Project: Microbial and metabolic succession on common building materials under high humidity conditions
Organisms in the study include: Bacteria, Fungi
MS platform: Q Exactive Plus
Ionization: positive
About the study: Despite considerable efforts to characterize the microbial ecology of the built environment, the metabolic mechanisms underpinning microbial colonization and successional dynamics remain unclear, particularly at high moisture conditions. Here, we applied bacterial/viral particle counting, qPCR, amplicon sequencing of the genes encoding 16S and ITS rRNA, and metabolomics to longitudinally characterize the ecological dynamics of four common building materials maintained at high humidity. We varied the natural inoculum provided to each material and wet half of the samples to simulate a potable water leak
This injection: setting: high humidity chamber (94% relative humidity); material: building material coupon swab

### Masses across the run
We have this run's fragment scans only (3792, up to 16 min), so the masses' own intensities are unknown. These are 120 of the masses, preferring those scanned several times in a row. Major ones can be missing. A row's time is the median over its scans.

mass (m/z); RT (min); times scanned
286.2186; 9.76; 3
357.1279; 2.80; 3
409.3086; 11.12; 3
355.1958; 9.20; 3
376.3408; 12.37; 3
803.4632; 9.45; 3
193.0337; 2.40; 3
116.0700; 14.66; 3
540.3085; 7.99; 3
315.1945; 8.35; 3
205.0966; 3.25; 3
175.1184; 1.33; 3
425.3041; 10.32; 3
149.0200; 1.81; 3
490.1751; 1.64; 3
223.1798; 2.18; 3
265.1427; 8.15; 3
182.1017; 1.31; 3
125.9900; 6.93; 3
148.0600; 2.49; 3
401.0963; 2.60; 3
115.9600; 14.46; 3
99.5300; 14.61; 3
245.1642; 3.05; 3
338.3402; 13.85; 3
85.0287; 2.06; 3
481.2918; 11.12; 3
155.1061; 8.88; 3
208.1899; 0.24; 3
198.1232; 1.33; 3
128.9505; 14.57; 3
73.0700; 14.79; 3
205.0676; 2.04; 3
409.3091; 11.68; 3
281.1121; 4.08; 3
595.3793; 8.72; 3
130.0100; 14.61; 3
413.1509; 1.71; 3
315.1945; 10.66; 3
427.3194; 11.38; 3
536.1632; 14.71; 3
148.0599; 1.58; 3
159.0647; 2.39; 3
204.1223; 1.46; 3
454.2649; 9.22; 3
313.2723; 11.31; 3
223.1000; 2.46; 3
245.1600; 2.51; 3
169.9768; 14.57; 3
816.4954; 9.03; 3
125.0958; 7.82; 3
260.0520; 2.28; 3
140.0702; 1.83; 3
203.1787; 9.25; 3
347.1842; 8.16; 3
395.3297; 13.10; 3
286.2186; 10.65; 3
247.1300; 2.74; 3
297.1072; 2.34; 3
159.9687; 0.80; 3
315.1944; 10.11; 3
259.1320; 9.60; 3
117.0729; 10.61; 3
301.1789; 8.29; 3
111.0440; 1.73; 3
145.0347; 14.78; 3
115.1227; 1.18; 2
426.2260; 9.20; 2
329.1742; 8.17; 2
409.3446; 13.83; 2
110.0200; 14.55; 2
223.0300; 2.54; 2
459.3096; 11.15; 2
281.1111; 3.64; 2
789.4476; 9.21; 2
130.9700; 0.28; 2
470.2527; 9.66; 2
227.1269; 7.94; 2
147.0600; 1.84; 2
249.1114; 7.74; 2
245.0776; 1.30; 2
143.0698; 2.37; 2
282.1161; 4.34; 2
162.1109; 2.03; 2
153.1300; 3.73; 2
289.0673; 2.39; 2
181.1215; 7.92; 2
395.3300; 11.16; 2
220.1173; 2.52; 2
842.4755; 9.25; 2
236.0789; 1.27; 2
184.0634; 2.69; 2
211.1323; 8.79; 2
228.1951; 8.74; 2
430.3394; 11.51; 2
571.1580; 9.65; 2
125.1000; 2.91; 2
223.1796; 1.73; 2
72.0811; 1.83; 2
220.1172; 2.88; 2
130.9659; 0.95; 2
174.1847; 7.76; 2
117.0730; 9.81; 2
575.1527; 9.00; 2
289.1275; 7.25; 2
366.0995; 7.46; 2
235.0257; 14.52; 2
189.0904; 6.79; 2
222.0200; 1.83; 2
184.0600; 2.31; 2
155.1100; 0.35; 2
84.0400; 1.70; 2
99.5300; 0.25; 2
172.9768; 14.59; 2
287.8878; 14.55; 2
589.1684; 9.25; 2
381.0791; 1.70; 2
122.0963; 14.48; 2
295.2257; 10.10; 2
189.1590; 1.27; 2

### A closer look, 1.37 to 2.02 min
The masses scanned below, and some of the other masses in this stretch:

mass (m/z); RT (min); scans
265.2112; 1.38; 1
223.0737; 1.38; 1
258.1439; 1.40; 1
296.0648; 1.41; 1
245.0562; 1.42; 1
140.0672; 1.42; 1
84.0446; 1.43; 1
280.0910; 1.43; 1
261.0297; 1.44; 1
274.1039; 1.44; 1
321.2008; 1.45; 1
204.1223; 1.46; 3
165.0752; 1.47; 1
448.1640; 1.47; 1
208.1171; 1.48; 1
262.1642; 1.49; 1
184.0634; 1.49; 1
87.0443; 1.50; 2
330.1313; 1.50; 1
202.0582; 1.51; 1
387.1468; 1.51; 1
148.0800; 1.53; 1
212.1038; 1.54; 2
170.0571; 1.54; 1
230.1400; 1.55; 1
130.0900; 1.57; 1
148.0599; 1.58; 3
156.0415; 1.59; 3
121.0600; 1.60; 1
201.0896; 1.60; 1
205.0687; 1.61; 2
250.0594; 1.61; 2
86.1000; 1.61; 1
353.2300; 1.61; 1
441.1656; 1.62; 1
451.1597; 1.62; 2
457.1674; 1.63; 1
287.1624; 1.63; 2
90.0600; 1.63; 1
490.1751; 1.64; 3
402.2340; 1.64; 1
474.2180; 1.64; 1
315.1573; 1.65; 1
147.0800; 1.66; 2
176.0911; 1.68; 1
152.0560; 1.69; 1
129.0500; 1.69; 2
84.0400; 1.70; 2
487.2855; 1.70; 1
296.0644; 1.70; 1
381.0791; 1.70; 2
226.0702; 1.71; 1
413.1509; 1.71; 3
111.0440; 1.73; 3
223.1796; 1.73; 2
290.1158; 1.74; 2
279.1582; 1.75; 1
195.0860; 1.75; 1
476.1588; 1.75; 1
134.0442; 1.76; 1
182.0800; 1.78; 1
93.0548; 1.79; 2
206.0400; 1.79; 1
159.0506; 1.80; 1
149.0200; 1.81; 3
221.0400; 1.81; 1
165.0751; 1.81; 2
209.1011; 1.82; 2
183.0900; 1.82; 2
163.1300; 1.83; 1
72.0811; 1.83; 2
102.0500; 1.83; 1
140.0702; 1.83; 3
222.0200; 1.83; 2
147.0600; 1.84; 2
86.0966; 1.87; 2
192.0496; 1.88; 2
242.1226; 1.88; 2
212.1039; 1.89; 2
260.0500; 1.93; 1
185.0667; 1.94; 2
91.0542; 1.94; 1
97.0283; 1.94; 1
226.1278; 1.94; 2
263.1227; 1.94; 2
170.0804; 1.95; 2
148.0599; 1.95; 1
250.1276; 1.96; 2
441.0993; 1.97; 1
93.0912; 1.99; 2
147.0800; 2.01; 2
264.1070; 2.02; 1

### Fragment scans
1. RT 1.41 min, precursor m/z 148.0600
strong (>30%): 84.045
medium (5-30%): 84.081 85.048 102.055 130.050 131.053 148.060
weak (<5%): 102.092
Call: [M+H]+, C5H9NO4, NC(CCC(=O)O)C(=O)O, glutamic acid [level 2].
Peaks:
- m/z 84.045 C4H6NO+ (CH2O2 + H2O lost)
- m/z 102.055 C4H8NO2+ (CH2O2 lost)
- m/z 130.050 C5H8NO3+ (H2O lost)
- m/z 148.060 precursor

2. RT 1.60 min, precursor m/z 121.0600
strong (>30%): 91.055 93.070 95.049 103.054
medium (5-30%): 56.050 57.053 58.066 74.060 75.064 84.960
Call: By mass alone: 74.060 C3H8NO+.

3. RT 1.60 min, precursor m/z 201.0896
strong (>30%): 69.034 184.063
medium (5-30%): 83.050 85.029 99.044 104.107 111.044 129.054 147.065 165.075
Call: Mass differences fit NH3 to 184.063. By mass alone: 111.044 C6H7O2+, 104.107 C5H14NO+, 99.044 C5H7O2+, 85.029 C4H5O2+, 83.050 C5H7O+, 69.034 C4H5O+. Often a marker: 104.107 (choline); isomers are possible.

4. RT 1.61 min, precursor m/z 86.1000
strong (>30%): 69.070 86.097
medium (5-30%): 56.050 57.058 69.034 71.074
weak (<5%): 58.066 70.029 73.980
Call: No confident match or formula.

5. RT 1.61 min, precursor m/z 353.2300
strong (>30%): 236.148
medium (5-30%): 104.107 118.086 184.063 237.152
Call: By mass alone: 118.086 C5H12NO2+, 104.107 C5H14NO+.

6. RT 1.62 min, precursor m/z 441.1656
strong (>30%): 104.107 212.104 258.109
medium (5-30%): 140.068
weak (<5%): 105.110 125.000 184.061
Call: By mass alone: 104.107 C5H14NO+. Often a marker: 104.107 (choline); isomers are possible.

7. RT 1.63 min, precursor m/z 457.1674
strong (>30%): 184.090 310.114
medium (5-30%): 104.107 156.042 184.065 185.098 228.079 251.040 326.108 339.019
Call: Tentative composition C18H29N6O4S2+.
Peaks:
- m/z 104.107 C5H14NO+
- m/z 156.042 C7H8O4+•
- m/z 184.065 C6H10N5S+
- m/z 184.090 C8H14N3S+
- m/z 228.079 C9H14N3O2S+
- m/z 251.040 C9H15O4S2+
- m/z 310.114 C12H24NO4S2+
Structure candidates for C18H28N6O4S2 [M+H]+, most likely first:
- C[N+](C)(C)C(Cc1[nH]cnc1SSc1nc[nH]c1CC(C(=O)[O-])[N+](C)(C)C)C(=O)[O-] 0.26
- CN(C)C(Cc1ncn(C)c1SSc1c(CC(C(=O)O)N(C)C)ncn1C)C(=O)O 0.15
- none of these 0.59

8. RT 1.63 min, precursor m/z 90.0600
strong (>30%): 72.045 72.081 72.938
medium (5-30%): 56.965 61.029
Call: Unknown.

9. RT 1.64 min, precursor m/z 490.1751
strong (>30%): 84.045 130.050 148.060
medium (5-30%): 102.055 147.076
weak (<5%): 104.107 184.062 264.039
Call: Reads as magnesium adduct ion (MgC17H30N4O11+).

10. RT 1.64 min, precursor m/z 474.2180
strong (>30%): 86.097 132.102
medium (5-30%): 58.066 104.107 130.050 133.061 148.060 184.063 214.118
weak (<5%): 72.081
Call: By mass alone: 132.102 C6H14NO2+, 130.050 C5H8NO3+, 104.107 C5H14NO+, 86.097 C5H12N+. Often a marker: 86.097 (leucine or isoleucine immonium); isomers are possible.

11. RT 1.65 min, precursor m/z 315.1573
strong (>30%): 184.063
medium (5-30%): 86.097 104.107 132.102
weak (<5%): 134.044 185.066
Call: By mass alone: 132.102 C6H14NO2+, 104.107 C5H14NO+, 86.097 C5H12N+. Often a marker: 86.097 (leucine or isoleucine immonium); isomers are possible.

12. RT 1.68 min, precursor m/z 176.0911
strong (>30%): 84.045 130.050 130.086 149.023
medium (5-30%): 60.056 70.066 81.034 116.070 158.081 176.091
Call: Composition C7H14NO4+; not identified further. A better scan would help confirm this.
Peaks:
- m/z 70.066 C4H8N+
- m/z 81.034 C5H5O+
- m/z 84.045 C4H6NO+ (C3H8O3 lost)
- m/z 116.070 C5H10NO2+ (C2H4O2 lost)
- m/z 130.050 C5H8NO3+ (C2H6O lost)
- m/z 130.086 C6H12NO2+ (CH2O2 lost)
- m/z 158.081 C7H12NO3+ (H2O lost)
- m/z 176.091 precursor

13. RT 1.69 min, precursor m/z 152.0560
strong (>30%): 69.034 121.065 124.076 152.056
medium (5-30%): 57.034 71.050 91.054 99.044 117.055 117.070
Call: Composition C5H6N5O+; not identified further. A better scan would help confirm this.

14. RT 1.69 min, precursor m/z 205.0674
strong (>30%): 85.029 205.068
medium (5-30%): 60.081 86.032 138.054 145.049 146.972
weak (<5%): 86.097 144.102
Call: [M+Na]+ of C6H14O6; probably Mannitol, OCC(O)C(O)C(O)C(O)CO or a near isomer.
Peaks:
- m/z 85.029 C4H5O2+
- m/z 145.049 C6H9O4+
- m/z 205.068 precursor

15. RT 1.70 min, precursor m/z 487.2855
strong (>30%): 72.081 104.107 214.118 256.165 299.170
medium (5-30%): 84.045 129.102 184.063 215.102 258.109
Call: Tentative composition C21H39N6O7+.
Peaks:
- m/z 72.081 C4H10N+
- m/z 84.045 C4H6NO+
- m/z 104.107 C5H14NO+
- m/z 129.102 C6H13N2O+
- m/z 184.063 C11H8N2O+•
- m/z 214.118 C9H16N3O3+
- m/z 215.102 C9H15N2O4+
- m/z 256.165 C12H22N3O3+
- m/z 258.109 C10H16N3O5+
- m/z 299.170 C13H23N4O4+

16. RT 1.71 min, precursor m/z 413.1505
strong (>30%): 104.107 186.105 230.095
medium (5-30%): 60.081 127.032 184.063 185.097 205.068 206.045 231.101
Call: By mass alone: 104.107 C5H14NO+, 60.081 C3H10N+. Often a marker: 104.107 (choline); isomers are possible.

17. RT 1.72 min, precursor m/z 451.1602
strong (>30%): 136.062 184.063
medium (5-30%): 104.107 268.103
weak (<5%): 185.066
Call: By mass alone: 136.062 C5H6N5+, 104.107 C5H14NO+. Often a marker: 136.062 (protonated adenine); isomers are possible.

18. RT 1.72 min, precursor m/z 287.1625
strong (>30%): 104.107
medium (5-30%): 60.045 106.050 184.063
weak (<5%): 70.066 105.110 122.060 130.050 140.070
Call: By mass alone: 104.107 C5H14NO+, 60.045 C2H6NO+. Often a marker: 104.107 (choline); isomers are possible.

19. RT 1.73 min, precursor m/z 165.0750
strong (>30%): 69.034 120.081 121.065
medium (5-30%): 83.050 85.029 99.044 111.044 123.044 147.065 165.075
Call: By mass alone: 99.044 C5H7O2+.

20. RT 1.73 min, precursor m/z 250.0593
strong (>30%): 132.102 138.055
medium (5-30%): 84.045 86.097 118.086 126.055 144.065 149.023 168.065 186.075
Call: Tentative composition C7H18KNO4P+. This ion alone may not settle the call.

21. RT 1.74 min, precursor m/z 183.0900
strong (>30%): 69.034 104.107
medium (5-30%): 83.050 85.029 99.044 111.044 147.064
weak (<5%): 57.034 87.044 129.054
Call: By mass alone: 111.044 C6H7O2+, 104.107 C5H14NO+. Often a marker: 104.107 (choline); isomers are possible.

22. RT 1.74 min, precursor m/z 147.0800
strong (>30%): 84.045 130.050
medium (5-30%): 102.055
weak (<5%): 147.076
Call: Unassigned.

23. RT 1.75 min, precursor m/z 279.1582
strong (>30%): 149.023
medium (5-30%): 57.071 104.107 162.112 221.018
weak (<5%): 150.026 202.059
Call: Likely formula C16H22O4 ([M+H]+, ion C16H23O4+). Likely class: Benzene and substituted derivatives. A better scan would help confirm this.
Peaks:
- m/z 57.071 C4H9+
- m/z 149.023 C8H5O3+

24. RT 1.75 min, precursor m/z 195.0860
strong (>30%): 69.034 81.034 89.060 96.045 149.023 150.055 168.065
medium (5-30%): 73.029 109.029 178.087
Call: [M+H]+ of C7H14O6; a weak lead is Quebrachitol, COC1C(O)C(O)C(O)C(O)C1O or something close to it.
Peaks:
- m/z 69.034 C4H5O+
- m/z 73.029 C3H5O2+
- m/z 81.034 C5H5O+
- m/z 89.060 C4H9O2+
- m/z 109.029 C6H5O2+
Structure candidates for C7H14O6 [M+H]+, most likely first:
- Quebrachitol, COC1C(O)C(O)C(O)C(O)C1O 0.25
- none of these 0.75

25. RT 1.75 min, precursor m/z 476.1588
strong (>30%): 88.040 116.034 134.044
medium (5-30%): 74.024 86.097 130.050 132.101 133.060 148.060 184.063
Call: Tentative formulas, best first: C29H22N3O4+, score 0.16. By mass alone: 130.050 C5H8NO3+, 116.034 C4H6NO3+, 88.040 C3H6NO2+, 86.097 C5H12N+, 74.024 C2H4NO2+. Often a marker: 86.097 (leucine or isoleucine immonium); isomers are possible.

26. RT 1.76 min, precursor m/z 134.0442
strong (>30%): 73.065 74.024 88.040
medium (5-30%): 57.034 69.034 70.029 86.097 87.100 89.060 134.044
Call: Likely Aspartic acid, NC(CC(=O)O)C(=O)O (C4H7NO4, [M+H]+). Likely class: Carboxylic acids and derivatives.
Peaks:
- m/z 57.034 C3H5O+ (CH3NO3 lost)
- m/z 70.029 C3H4NO+ (CH2O2 + H2O lost)
- m/z 74.024 C2H4NO2+ (C2H4O2 lost)
- m/z 88.040 C3H6NO2+ (CH2O2 lost)
- m/z 134.044 precursor
Structure candidates for C4H7NO4 [M+H]+, most likely first:
- Aspartic acid, NC(CC(=O)O)C(=O)O 0.80
- none of these 0.20

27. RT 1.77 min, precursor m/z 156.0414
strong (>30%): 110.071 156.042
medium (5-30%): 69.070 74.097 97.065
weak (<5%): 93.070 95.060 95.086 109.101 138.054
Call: Not annotated.

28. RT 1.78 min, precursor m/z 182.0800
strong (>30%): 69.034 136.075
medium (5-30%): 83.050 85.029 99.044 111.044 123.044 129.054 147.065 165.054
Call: Likely Tyrosine, NC(Cc1ccc(O)cc1)C(=O)O (C9H11NO3, [M+H]+).
Peaks:
- m/z 69.034 C4H5O+
- m/z 83.050 C5H7O+ (C4H5NO2 lost)
- m/z 85.029 C4H5O2+ (C5H7NO lost)
- m/z 99.044 C5H7O2+ (C4H5NO lost)
- m/z 111.044 C6H7O2+ (C3H5NO lost)
- m/z 123.044 C7H7O2+ (C2H5NO lost)
- m/z 129.054 C6H9O3+ (C3H3N lost)
- m/z 136.075 C8H10NO+ tyrosine immonium
- m/z 165.054 C9H9O3+ (NH3 lost)
Structure candidates for C9H11NO3 [M+H]+, most likely first:
- Tyrosine, NC(Cc1ccc(O)cc1)C(=O)O 0.88
- none of these 0.12

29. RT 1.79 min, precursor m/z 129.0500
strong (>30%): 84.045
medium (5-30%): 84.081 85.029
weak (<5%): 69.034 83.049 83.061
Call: No annotation.

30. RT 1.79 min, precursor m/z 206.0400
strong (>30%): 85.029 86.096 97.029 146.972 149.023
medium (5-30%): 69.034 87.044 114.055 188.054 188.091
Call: Unknown.

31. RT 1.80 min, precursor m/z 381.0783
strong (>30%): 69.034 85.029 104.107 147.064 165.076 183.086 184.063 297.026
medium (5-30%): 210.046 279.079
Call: By mass alone: 104.107 C5H14NO+, 85.029 C4H5O2+, 69.034 C4H5O+. Often a marker: 104.107 (choline); isomers are possible.

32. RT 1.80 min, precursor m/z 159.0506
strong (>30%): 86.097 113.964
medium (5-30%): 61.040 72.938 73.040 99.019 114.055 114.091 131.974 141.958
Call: Likely formula C4H6N4O3 ([M+H]+, ion C4H7N4O3+). Much of the strong signal is not assigned to this ion.

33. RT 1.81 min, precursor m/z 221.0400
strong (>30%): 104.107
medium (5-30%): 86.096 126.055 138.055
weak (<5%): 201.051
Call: Unknown.

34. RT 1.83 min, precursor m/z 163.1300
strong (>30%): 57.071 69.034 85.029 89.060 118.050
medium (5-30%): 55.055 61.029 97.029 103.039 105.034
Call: By mass alone: 89.060 C4H9O2+. Often a marker: 89.060 (polyethylene glycol unit); isomers are possible.

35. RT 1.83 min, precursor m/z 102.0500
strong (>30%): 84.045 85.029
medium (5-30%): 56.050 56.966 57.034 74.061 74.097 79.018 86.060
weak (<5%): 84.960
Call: Unassigned.

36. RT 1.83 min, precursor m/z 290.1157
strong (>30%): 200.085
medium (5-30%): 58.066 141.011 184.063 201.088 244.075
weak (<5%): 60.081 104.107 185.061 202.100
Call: Tentative formulas, best first: C11H20N3O4S+, score 0.62. Top candidate: [M+H]+ of C11H19N3O4S. Assuming C11H20N3O4S+: fragments: 244.075 C9H14N3O3S+, 200.085 C8H14N3OS+, 184.063 C5H14NO4S+, 141.011 C5H5N2OS+, 58.066 C3H8N+. Mass differences fit C2H6O to 244.075.

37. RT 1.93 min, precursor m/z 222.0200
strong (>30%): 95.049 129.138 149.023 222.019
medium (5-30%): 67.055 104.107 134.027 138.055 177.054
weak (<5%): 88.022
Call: Not annotated.

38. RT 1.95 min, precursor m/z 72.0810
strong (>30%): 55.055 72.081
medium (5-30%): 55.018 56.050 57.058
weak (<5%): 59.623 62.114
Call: Likely formula C4H9N ([M+H]+, ion C4H10N+).
Peaks:
- m/z 55.055 C4H7+ (NH3 lost)
- m/z 56.050 C3H6N+ (CH4 lost)
- m/z 72.081 precursor

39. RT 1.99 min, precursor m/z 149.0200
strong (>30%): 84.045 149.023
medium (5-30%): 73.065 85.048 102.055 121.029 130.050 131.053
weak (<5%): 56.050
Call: Unassigned.

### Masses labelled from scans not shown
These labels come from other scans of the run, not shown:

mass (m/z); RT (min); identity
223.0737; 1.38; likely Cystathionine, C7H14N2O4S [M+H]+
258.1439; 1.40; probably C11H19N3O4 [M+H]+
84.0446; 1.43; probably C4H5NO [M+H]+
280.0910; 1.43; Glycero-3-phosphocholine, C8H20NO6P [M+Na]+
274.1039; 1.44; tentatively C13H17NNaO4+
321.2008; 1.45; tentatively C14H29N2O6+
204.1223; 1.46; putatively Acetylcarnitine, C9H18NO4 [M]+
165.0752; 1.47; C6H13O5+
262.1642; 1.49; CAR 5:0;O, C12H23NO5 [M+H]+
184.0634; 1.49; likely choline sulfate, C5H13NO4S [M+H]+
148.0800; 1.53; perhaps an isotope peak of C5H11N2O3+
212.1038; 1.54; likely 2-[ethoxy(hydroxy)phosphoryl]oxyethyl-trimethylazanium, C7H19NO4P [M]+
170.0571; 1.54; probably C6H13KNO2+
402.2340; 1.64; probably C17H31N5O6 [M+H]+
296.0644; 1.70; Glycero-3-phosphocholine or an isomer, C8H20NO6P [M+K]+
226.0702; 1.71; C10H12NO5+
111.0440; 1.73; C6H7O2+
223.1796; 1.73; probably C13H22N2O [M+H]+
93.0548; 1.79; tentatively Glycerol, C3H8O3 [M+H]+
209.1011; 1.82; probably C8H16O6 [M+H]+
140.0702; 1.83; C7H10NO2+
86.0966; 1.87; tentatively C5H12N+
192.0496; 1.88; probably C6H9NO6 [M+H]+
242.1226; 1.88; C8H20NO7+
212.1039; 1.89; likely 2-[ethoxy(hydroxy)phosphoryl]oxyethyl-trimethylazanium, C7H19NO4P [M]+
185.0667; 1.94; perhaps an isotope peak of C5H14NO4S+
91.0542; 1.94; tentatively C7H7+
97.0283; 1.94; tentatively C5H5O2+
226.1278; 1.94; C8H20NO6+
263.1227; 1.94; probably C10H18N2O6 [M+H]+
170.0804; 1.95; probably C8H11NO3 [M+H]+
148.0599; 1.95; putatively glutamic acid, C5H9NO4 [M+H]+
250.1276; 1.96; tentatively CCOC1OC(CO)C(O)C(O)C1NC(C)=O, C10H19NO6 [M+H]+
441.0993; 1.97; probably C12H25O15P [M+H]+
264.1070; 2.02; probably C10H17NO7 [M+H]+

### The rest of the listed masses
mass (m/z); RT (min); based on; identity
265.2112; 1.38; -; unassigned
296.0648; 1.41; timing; probably [M+K]+ of the molecule that gives 280.0910 (Glycero-3-phosphocholine)
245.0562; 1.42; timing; probably [M+Na]+ of the molecule that gives 223.0737 (likely Cystathionine)
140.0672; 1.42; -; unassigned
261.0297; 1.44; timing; probably [M+K]+ of the molecule that gives 223.0737 (likely Cystathionine)
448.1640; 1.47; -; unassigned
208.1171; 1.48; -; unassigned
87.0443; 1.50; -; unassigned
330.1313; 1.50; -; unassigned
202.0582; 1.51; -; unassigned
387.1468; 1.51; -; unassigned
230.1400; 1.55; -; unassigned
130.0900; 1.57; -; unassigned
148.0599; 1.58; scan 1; putatively glutamic acid, C5H9NO4 [M+H]+
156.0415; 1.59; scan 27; unassigned
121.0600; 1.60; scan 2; unassigned
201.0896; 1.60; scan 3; unassigned
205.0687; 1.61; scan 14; likely Mannitol or an isomer, C6H14O6 [M+Na]+
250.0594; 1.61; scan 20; tentatively C7H18KNO4P+
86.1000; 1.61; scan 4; unassigned
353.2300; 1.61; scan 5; unassigned
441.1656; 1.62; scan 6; unassigned
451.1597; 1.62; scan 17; unassigned
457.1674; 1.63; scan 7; tentatively C18H29N6O4S2+
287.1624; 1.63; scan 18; unassigned
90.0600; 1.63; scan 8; unassigned
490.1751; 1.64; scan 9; probably a magnesium adduct ion
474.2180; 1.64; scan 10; unassigned
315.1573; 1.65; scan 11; unassigned
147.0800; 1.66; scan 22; unassigned
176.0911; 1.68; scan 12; probably C7H14NO4+
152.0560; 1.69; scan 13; probably C5H6N5O+
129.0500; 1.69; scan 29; unassigned
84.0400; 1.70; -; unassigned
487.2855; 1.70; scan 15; tentatively C21H39N6O7+
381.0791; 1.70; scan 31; unassigned
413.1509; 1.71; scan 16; unassigned
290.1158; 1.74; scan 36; unassigned
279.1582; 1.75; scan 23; probably C16H22O4 [M+H]+
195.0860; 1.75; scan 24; tentatively Quebrachitol or an isomer, C7H14O6 [M+H]+
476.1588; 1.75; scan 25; unassigned
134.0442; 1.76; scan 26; likely Aspartic acid, C4H7NO4 [M+H]+
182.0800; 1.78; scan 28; likely Tyrosine, C9H11NO3 [M+H]+
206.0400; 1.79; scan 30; unassigned
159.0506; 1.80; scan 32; probably C4H6N4O3 [M+H]+ (the spectrum may be mixed)
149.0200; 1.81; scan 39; unassigned
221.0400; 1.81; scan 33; unassigned
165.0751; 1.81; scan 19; unassigned
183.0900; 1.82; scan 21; unassigned
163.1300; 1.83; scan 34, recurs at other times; unassigned (perhaps background, or a peak's tail)
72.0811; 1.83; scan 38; probably C4H9N [M+H]+
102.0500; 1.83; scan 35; unassigned
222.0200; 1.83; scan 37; unassigned
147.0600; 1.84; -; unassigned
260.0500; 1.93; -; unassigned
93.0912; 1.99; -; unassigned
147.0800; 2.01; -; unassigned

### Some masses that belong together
- At 1.38 min, 3 masses probably come from one molecule, likely Cystathionine (C7H14N2O4S): 223.0737 [M+H]+, 245.0562 [M+Na]+ and 261.0297 [M+K]+.
- At 1.43 min, 2 masses probably come from one molecule, Glycero-3-phosphocholine (C8H20NO6P): 280.0910 [M+Na]+ and 296.0648 [M+K]+.